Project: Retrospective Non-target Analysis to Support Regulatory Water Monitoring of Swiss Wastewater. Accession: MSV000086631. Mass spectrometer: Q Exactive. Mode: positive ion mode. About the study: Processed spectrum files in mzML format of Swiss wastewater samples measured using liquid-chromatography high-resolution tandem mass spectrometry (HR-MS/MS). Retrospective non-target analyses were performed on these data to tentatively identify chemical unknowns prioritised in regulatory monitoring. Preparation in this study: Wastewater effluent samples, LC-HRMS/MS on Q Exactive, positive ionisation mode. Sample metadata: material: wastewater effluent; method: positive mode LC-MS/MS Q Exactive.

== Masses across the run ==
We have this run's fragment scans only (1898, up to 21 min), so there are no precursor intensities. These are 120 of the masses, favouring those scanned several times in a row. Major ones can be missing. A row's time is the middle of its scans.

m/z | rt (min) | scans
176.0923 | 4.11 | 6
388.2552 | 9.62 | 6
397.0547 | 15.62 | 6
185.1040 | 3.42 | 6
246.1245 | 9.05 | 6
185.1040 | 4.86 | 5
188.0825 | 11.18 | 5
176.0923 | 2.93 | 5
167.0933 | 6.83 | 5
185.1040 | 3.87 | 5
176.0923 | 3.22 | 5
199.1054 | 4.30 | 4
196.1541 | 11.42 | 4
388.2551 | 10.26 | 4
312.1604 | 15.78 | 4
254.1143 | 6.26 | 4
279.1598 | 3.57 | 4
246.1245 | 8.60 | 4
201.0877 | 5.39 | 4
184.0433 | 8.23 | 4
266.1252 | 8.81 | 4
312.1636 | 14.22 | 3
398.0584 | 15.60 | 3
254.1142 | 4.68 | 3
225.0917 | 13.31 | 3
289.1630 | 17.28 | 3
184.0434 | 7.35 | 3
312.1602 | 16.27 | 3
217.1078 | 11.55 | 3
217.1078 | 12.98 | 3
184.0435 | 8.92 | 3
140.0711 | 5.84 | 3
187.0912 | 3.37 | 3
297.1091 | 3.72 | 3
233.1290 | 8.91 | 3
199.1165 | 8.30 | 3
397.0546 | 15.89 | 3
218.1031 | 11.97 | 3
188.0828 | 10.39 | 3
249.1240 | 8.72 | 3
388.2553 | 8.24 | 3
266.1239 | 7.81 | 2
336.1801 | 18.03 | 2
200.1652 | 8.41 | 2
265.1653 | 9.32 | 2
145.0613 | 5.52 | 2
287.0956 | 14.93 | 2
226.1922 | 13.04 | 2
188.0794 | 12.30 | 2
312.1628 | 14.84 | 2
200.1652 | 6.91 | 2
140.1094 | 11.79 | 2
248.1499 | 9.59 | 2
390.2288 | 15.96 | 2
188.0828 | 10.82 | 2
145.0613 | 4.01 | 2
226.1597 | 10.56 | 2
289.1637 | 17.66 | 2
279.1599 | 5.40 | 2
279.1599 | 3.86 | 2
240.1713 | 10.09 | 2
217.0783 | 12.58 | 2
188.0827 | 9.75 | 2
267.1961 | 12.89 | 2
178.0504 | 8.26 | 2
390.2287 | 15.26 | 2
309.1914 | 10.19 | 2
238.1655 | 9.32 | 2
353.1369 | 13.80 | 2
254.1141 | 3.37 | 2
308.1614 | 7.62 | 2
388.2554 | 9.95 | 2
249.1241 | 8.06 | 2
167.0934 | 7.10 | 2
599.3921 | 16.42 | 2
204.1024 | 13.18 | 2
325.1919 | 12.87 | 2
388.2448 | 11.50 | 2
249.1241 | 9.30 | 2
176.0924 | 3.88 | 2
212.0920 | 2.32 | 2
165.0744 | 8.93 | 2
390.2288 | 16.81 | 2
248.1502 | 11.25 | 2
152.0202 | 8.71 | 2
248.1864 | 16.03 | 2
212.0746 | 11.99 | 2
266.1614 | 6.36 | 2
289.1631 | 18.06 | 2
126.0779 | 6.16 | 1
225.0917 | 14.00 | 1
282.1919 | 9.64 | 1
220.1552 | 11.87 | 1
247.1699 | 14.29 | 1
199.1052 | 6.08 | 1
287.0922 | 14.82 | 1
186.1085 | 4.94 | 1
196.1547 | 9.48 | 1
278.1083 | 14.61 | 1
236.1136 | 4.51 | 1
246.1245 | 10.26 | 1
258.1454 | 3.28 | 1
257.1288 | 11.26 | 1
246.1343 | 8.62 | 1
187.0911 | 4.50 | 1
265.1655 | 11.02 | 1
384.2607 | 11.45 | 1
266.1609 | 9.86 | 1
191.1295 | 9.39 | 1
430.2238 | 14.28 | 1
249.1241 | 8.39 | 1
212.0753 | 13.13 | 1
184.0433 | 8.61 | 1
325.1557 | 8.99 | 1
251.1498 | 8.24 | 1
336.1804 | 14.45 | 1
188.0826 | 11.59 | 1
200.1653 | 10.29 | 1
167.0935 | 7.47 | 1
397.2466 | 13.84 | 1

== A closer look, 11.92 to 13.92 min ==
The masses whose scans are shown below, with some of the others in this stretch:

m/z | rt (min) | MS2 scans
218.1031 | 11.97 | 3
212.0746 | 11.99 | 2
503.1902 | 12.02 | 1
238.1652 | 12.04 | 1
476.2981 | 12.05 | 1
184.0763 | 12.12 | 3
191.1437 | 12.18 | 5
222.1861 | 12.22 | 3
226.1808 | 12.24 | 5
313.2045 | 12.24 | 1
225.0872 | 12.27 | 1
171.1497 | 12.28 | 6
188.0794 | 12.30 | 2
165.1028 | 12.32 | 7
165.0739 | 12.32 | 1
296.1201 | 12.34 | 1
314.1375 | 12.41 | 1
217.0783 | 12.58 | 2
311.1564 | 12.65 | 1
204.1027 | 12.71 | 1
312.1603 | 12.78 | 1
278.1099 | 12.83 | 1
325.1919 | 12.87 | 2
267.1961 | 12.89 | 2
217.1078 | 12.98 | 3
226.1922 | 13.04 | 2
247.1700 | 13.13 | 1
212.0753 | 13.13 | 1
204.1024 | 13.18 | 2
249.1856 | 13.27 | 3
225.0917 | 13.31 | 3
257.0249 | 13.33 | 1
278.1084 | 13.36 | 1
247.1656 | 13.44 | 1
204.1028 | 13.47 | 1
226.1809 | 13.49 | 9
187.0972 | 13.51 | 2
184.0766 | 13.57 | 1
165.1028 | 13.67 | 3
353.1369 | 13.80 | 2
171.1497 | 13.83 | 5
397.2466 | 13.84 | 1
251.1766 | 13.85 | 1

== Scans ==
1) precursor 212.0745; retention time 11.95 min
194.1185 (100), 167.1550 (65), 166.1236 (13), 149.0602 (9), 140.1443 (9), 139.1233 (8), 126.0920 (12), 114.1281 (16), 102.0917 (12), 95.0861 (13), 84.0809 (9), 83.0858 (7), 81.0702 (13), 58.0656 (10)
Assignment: Small ions: 126.0920 C7H12NO+, 95.0861 C7H11+, 84.0809 C5H10N+, 83.0858 C6H11+, 81.0702 C6H9+, 58.0656 C3H8N+.

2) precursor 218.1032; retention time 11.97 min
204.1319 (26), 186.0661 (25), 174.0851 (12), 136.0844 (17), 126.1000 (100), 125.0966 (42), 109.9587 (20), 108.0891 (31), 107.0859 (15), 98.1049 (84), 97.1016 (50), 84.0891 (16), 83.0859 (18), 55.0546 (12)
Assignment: Small ions: 83.0859 C6H11+, 55.0546 C4H7+.

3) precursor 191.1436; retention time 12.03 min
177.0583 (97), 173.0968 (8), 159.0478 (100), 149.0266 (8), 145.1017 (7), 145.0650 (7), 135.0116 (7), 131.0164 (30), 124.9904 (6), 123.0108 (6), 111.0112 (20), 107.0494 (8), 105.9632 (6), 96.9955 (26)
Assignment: Best ion formula, uncertain: C13H19O+. Much of the strong signal is not assigned to this ion.

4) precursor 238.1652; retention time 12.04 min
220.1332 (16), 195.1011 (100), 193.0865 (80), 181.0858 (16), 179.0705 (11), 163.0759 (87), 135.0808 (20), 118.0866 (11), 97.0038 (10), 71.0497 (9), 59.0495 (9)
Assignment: Small ions: 118.0866 C5H12NO2+, 59.0495 C3H7O+.

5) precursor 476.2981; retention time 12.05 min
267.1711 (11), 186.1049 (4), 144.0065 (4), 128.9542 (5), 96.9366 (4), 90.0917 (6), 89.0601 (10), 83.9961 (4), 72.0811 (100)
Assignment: Formula candidates: C22H42N3O8+ 0.34. Small ions: 90.0917 C4H12NO+, 89.0601 C4H9O2+, 72.0811 C4H10N+.

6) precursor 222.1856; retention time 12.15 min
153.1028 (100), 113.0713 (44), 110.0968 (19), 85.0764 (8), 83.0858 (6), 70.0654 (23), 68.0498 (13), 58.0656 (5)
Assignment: Ion C14H24NO+, likely [M+H]+ of C14H23NO; structure open. Much of the strong signal is not assigned to this ion.

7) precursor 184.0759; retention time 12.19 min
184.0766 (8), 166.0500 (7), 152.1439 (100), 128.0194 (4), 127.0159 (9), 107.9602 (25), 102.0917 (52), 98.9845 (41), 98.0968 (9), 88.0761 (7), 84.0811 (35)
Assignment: Small ions: 88.0761 C4H10NO+.

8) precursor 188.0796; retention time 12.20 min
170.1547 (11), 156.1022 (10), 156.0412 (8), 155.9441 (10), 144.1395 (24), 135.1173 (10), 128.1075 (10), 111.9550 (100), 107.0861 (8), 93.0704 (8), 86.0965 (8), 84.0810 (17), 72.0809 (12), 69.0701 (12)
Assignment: Small ions: 93.0704 C7H9+, 84.0810 C5H10N+, 72.0809 C4H10N+, 69.0701 C5H9+. Commonly read as 84.0810 (lysine or pipecolate immonium), though other structures fit.

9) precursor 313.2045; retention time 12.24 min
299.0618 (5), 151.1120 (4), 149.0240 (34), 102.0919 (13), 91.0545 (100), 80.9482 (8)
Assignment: Small ions: 102.0919 C5H12NO+, 91.0545 C7H7+. Commonly read as 91.0545 (benzyl or tropylium), though other structures fit.

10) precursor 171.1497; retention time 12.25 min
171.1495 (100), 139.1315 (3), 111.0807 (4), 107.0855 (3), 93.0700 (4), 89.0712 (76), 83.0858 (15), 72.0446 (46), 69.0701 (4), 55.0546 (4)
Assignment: Tentatively 3-Cyclohexyl-1,1-dimethylurea, CN(C)C(=O)NC1CCCCC1 (C9H18N2O, [M+H]+).
Annotated peaks:
- 55.0546 = C4H7+
- 69.0701 = C5H9+
- 72.0446 = C3H6NO+ (loss of C6H13N)
- 83.0858 = C6H11+ (loss of C3H8N2O)
- 89.0712 = C3H9N2O+ (loss of C6H10)
- 93.0700 = C7H9+
- 107.0855 = C8H11+
- 111.0807 = C7H11O+ (loss of C2H8N2)
- 171.1495 = C9H19N2O+ (precursor)
Possible structures for C9H18N2O [M+H]+ (probability):
- 0.64 3-Cyclohexyl-1,1-dimethylurea, CN(C)C(=O)NC1CCCCC1
- 0.36 none of these

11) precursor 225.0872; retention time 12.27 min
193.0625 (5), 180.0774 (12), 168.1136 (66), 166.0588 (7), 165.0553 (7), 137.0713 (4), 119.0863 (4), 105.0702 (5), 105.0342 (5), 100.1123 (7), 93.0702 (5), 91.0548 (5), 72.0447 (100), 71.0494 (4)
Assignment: Small ions: 105.0702 C8H9+, 72.0447 C3H6NO+.

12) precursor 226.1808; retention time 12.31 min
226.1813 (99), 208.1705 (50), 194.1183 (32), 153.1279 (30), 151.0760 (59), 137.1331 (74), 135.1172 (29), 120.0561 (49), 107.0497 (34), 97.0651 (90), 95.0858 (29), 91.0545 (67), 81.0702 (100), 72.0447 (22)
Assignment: Ion formula C13H24NO2+; adduct and structure open.
Annotated peaks:
- 72.0447 = C3H6NO+
- 81.0702 = C6H9+
- 91.0545 = C7H7+
- 95.0858 = C7H11+
- 97.0651 = C6H9O+
- 107.0497 = C7H7O+
- 135.1172 = C10H15+ (loss of C3H9NO2)
- 137.1331 = C10H17+ (loss of C3H7NO2)
- 153.1279 = C10H17O+ (loss of C3H7NO)
- 208.1705 = C13H22NO+ (loss of H2O)
- 226.1813 = C13H24NO2+ (precursor)

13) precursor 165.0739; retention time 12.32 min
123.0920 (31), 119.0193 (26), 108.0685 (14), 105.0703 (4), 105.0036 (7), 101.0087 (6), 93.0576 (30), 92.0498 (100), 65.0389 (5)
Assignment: Not annotated.

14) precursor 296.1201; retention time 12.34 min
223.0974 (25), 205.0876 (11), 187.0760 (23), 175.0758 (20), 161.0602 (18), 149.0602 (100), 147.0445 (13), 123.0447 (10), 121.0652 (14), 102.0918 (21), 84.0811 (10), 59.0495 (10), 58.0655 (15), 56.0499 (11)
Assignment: Small ions: 84.0811 C5H10N+, 59.0495 C3H7O+, 58.0655 C3H8N+, 56.0499 C3H6N+.

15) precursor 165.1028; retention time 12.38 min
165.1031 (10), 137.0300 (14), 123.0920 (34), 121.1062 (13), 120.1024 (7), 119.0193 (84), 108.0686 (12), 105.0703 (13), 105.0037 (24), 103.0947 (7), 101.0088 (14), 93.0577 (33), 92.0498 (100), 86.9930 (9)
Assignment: Tentatively N-methyl-N'-phenylacetohydrazide, CC(=O)N(C)Nc1ccccc1 or a related isomer (C9H12N2O, [M+H]+).
Annotated peaks:
- 92.0498 = C6H6N+ (loss of C3H7NO)
- 93.0577 = C6H7N+•
- 105.0703 = C8H9+ (loss of CH4N2O)
- 108.0686 = C6H8N2+•
- 123.0920 = C7H11N2+ (loss of C2H2O)
- 165.1031 = C9H13N2O+ (precursor)
Possible structures for C9H12N2O [M+H]+ (probability):
- 0.18 N-methyl-N'-phenylacetohydrazide, CC(=O)N(C)Nc1ccccc1
- 0.82 none of these

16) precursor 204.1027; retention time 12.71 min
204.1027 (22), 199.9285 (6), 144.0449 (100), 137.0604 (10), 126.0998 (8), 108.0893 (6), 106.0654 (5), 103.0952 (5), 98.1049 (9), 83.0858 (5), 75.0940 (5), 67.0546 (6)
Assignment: Ion formula C12H14NO2+; adduct and structure open.
Annotated peaks:
- 67.0546 = C5H7+
- 83.0858 = C6H11+
- 106.0654 = C7H8N+ (loss of C5H6O2)
- 137.0604 = C8H9O2+ (loss of C4H5N)
- 144.0449 = C9H6NO+ (loss of C3H8O)
- 204.1027 = C12H14NO2+ (precursor)

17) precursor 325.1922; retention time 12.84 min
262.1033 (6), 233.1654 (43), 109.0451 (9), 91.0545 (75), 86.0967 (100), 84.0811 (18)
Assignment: Ion formula C20H25N2O2+; adduct and structure open.
Annotated peaks:
- 84.0811 = C5H10N+
- 86.0967 = C5H12N+
- 91.0545 = C7H7+
- 233.1654 = C14H21N2O+ (loss of C6H4O)

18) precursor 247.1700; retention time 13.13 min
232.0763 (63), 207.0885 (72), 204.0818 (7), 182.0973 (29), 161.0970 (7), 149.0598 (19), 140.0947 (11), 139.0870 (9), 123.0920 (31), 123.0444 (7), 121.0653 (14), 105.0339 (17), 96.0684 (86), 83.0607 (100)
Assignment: Small ions: 123.0444 C7H7O2+, 121.0653 C8H9O+, 83.0607 C4H7N2+.

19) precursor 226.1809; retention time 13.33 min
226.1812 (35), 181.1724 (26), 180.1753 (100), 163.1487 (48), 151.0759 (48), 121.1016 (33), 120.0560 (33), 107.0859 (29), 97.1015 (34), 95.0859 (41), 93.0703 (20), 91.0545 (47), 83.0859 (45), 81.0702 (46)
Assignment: Ion C13H24NO2+, likely [M+H]+ of C13H23NO2; structure open.
Annotated peaks:
- 81.0702 = C6H9+
- 83.0859 = C6H11+
- 91.0545 = C7H7+
- 93.0703 = C7H9+
- 95.0859 = C7H11+
- 97.1015 = C7H13+
- 107.0859 = C8H11+
- 121.1016 = C9H13+
- 163.1487 = C12H19+ (loss of CH5NO2)
- 180.1753 = C12H22N+ (loss of CH2O2)
- 226.1812 = C13H24NO2+ (precursor)

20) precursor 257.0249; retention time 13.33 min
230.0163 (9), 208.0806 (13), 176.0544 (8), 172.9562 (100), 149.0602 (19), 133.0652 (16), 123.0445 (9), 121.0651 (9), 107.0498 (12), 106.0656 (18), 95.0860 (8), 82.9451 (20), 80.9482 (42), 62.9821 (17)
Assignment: Small ions: 123.0445 C7H7O2+, 121.0651 C8H9O+, 107.0498 C7H7O+, 106.0656 C7H8N+.

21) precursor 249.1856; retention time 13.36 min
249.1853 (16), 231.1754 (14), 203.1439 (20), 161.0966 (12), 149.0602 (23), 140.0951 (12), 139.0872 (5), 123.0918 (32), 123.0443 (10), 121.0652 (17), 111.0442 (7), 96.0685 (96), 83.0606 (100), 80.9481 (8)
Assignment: Best ion formula, uncertain: C16H25O2+. This spectrum alone may not be enough to confirm it.

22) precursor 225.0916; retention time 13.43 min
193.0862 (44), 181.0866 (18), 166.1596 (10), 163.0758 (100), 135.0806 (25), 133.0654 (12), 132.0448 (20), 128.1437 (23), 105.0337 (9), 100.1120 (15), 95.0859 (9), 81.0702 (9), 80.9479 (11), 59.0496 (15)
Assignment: Ion C15H13O2+, likely [M+H]+ of C15H12O2; structure open.

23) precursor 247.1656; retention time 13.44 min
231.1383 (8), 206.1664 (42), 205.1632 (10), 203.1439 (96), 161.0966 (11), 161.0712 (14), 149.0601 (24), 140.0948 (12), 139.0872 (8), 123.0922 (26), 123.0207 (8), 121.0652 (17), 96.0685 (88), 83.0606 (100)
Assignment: Small ions: 83.0606 C4H7N2+.

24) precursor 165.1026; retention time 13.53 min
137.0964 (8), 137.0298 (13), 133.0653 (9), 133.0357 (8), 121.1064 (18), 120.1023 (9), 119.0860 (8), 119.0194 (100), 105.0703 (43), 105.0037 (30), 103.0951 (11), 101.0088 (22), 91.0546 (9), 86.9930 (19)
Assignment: Best ion formula, uncertain: C9H13N2O+. This spectrum alone may not be enough to confirm it.

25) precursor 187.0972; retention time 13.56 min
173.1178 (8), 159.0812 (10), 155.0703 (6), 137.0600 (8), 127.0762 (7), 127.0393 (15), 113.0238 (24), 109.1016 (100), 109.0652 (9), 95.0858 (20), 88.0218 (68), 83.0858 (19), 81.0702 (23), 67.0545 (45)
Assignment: Ion C9H15O4+, likely [M+H]+ of C9H14O4; structure open.
Annotated peaks:
- 67.0545 = C5H7+
- 81.0702 = C6H9+
- 83.0858 = C6H11+
- 95.0858 = C7H11+ (loss of C2H4O4)
- 109.0652 = C7H9O+ (loss of C2H6O3)
- 109.1016 = C8H13+ (loss of CH2O4)
- 113.0238 = C5H5O3+ (loss of C4H10O)
- 127.0393 = C6H7O3+ (loss of C3H8O)
- 127.0762 = C7H11O2+ (loss of C2H4O2)
- 137.0600 = C8H9O2+
- 155.0703 = C8H11O3+ (loss of CH4O)

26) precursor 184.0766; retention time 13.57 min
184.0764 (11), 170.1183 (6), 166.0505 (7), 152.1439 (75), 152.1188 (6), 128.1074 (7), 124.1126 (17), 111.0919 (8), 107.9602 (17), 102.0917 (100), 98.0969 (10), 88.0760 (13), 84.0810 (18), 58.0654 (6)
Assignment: Small ions: 111.0919 C6H11N2+, 88.0760 C4H10NO+, 58.0654 C3H8N+.

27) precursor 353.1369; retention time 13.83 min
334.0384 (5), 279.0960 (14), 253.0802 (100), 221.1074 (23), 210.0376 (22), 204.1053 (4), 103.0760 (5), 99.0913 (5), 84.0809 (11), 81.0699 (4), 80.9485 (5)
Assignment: Small ions: 103.0760 C5H11O2+, 84.0809 C5H10N+.

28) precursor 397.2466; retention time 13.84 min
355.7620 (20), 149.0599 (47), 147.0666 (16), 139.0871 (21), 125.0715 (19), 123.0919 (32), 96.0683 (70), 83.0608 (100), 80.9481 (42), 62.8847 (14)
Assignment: Small ions: 147.0666 C7H7N4+, 139.0871 C7H11N2O+, 125.0715 C6H9N2O+, 123.0919 C7H11N2+, 83.0608 C4H7N2+.

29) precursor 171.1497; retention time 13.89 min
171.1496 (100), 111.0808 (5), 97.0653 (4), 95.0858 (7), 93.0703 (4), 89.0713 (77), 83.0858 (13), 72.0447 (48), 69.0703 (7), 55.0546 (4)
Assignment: Tentatively 3-Cyclohexyl-1,1-dimethylurea, CN(C)C(=O)NC1CCCCC1 (C9H18N2O, [M+H]+).
Annotated peaks:
- 55.0546 = C4H7+
- 69.0703 = C5H9+
- 72.0447 = C3H6NO+ (loss of C6H13N)
- 83.0858 = C6H11+ (loss of C3H8N2O)
- 89.0713 = C3H9N2O+ (loss of C6H10)
- 93.0703 = C7H9+
- 95.0858 = C7H11+ (loss of C2H8N2O)
- 97.0653 = C6H9O+ (loss of C3H10N2)
- 111.0808 = C7H11O+ (loss of C2H8N2)
- 171.1496 = C9H19N2O+ (precursor)
Possible structures for C9H18N2O [M+H]+ (probability):
- 0.63 3-Cyclohexyl-1,1-dimethylurea, CN(C)C(=O)NC1CCCCC1
- 0.37 none of these

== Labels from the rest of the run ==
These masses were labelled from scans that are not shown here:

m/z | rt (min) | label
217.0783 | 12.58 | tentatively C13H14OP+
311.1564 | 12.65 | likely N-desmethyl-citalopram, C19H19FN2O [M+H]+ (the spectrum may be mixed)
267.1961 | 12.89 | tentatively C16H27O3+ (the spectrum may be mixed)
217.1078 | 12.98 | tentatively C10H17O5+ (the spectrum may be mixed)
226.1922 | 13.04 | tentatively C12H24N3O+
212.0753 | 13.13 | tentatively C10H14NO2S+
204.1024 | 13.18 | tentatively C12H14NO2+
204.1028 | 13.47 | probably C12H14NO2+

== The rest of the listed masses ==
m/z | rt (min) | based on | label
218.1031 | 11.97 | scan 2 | unknown
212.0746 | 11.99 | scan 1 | unknown
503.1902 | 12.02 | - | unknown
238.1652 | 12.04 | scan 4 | unknown
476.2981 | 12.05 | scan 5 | unknown
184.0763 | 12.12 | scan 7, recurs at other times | unknown (perhaps background, or a peak's tail)
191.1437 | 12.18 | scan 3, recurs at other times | tentatively C13H19O+ (the spectrum may be mixed) (perhaps background, or a peak's tail)
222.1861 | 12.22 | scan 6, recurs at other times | probably C14H23NO [M+H]+ (the spectrum may be mixed) (perhaps background, or a peak's tail)
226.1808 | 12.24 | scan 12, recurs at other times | C13H24NO2+ (perhaps background, or a peak's tail)
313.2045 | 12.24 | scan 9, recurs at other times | unknown (perhaps background, or a peak's tail)
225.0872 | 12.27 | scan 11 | unknown
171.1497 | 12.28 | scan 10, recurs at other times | tentatively 3-Cyclohexyl-1,1-dimethylurea, C9H18N2O [M+H]+ (perhaps background, or a peak's tail)
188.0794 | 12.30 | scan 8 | unknown
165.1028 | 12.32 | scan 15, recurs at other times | tentatively N-methyl-N'-phenylacetohydrazide or an isomer, C9H12N2O [M+H]+ (perhaps background, or a peak's tail)
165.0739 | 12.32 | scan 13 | unknown
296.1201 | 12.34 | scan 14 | unknown
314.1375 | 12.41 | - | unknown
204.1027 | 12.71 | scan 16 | C12H14NO2+
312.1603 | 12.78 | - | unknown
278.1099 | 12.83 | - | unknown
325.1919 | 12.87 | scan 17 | C20H25N2O2+
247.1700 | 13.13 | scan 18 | unknown
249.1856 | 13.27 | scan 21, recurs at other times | tentatively C16H25O2+ (perhaps background, or a peak's tail)
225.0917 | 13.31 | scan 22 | probably C15H12O2 [M+H]+
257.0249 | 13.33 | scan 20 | unknown
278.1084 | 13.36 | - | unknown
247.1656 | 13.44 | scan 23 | unknown
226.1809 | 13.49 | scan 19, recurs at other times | probably C13H23NO2 [M+H]+ (perhaps background, or a peak's tail)
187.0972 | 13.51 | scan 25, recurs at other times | probably C9H14O4 [M+H]+ (perhaps background, or a peak's tail)
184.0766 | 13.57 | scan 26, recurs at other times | unknown (perhaps background, or a peak's tail)
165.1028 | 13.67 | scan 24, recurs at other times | tentatively C9H13N2O+ (perhaps background, or a peak's tail)
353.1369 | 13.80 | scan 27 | unknown
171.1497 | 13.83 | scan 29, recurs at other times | tentatively 3-Cyclohexyl-1,1-dimethylurea, C9H18N2O [M+H]+ (perhaps background, or a peak's tail)
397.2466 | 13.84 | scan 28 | unknown
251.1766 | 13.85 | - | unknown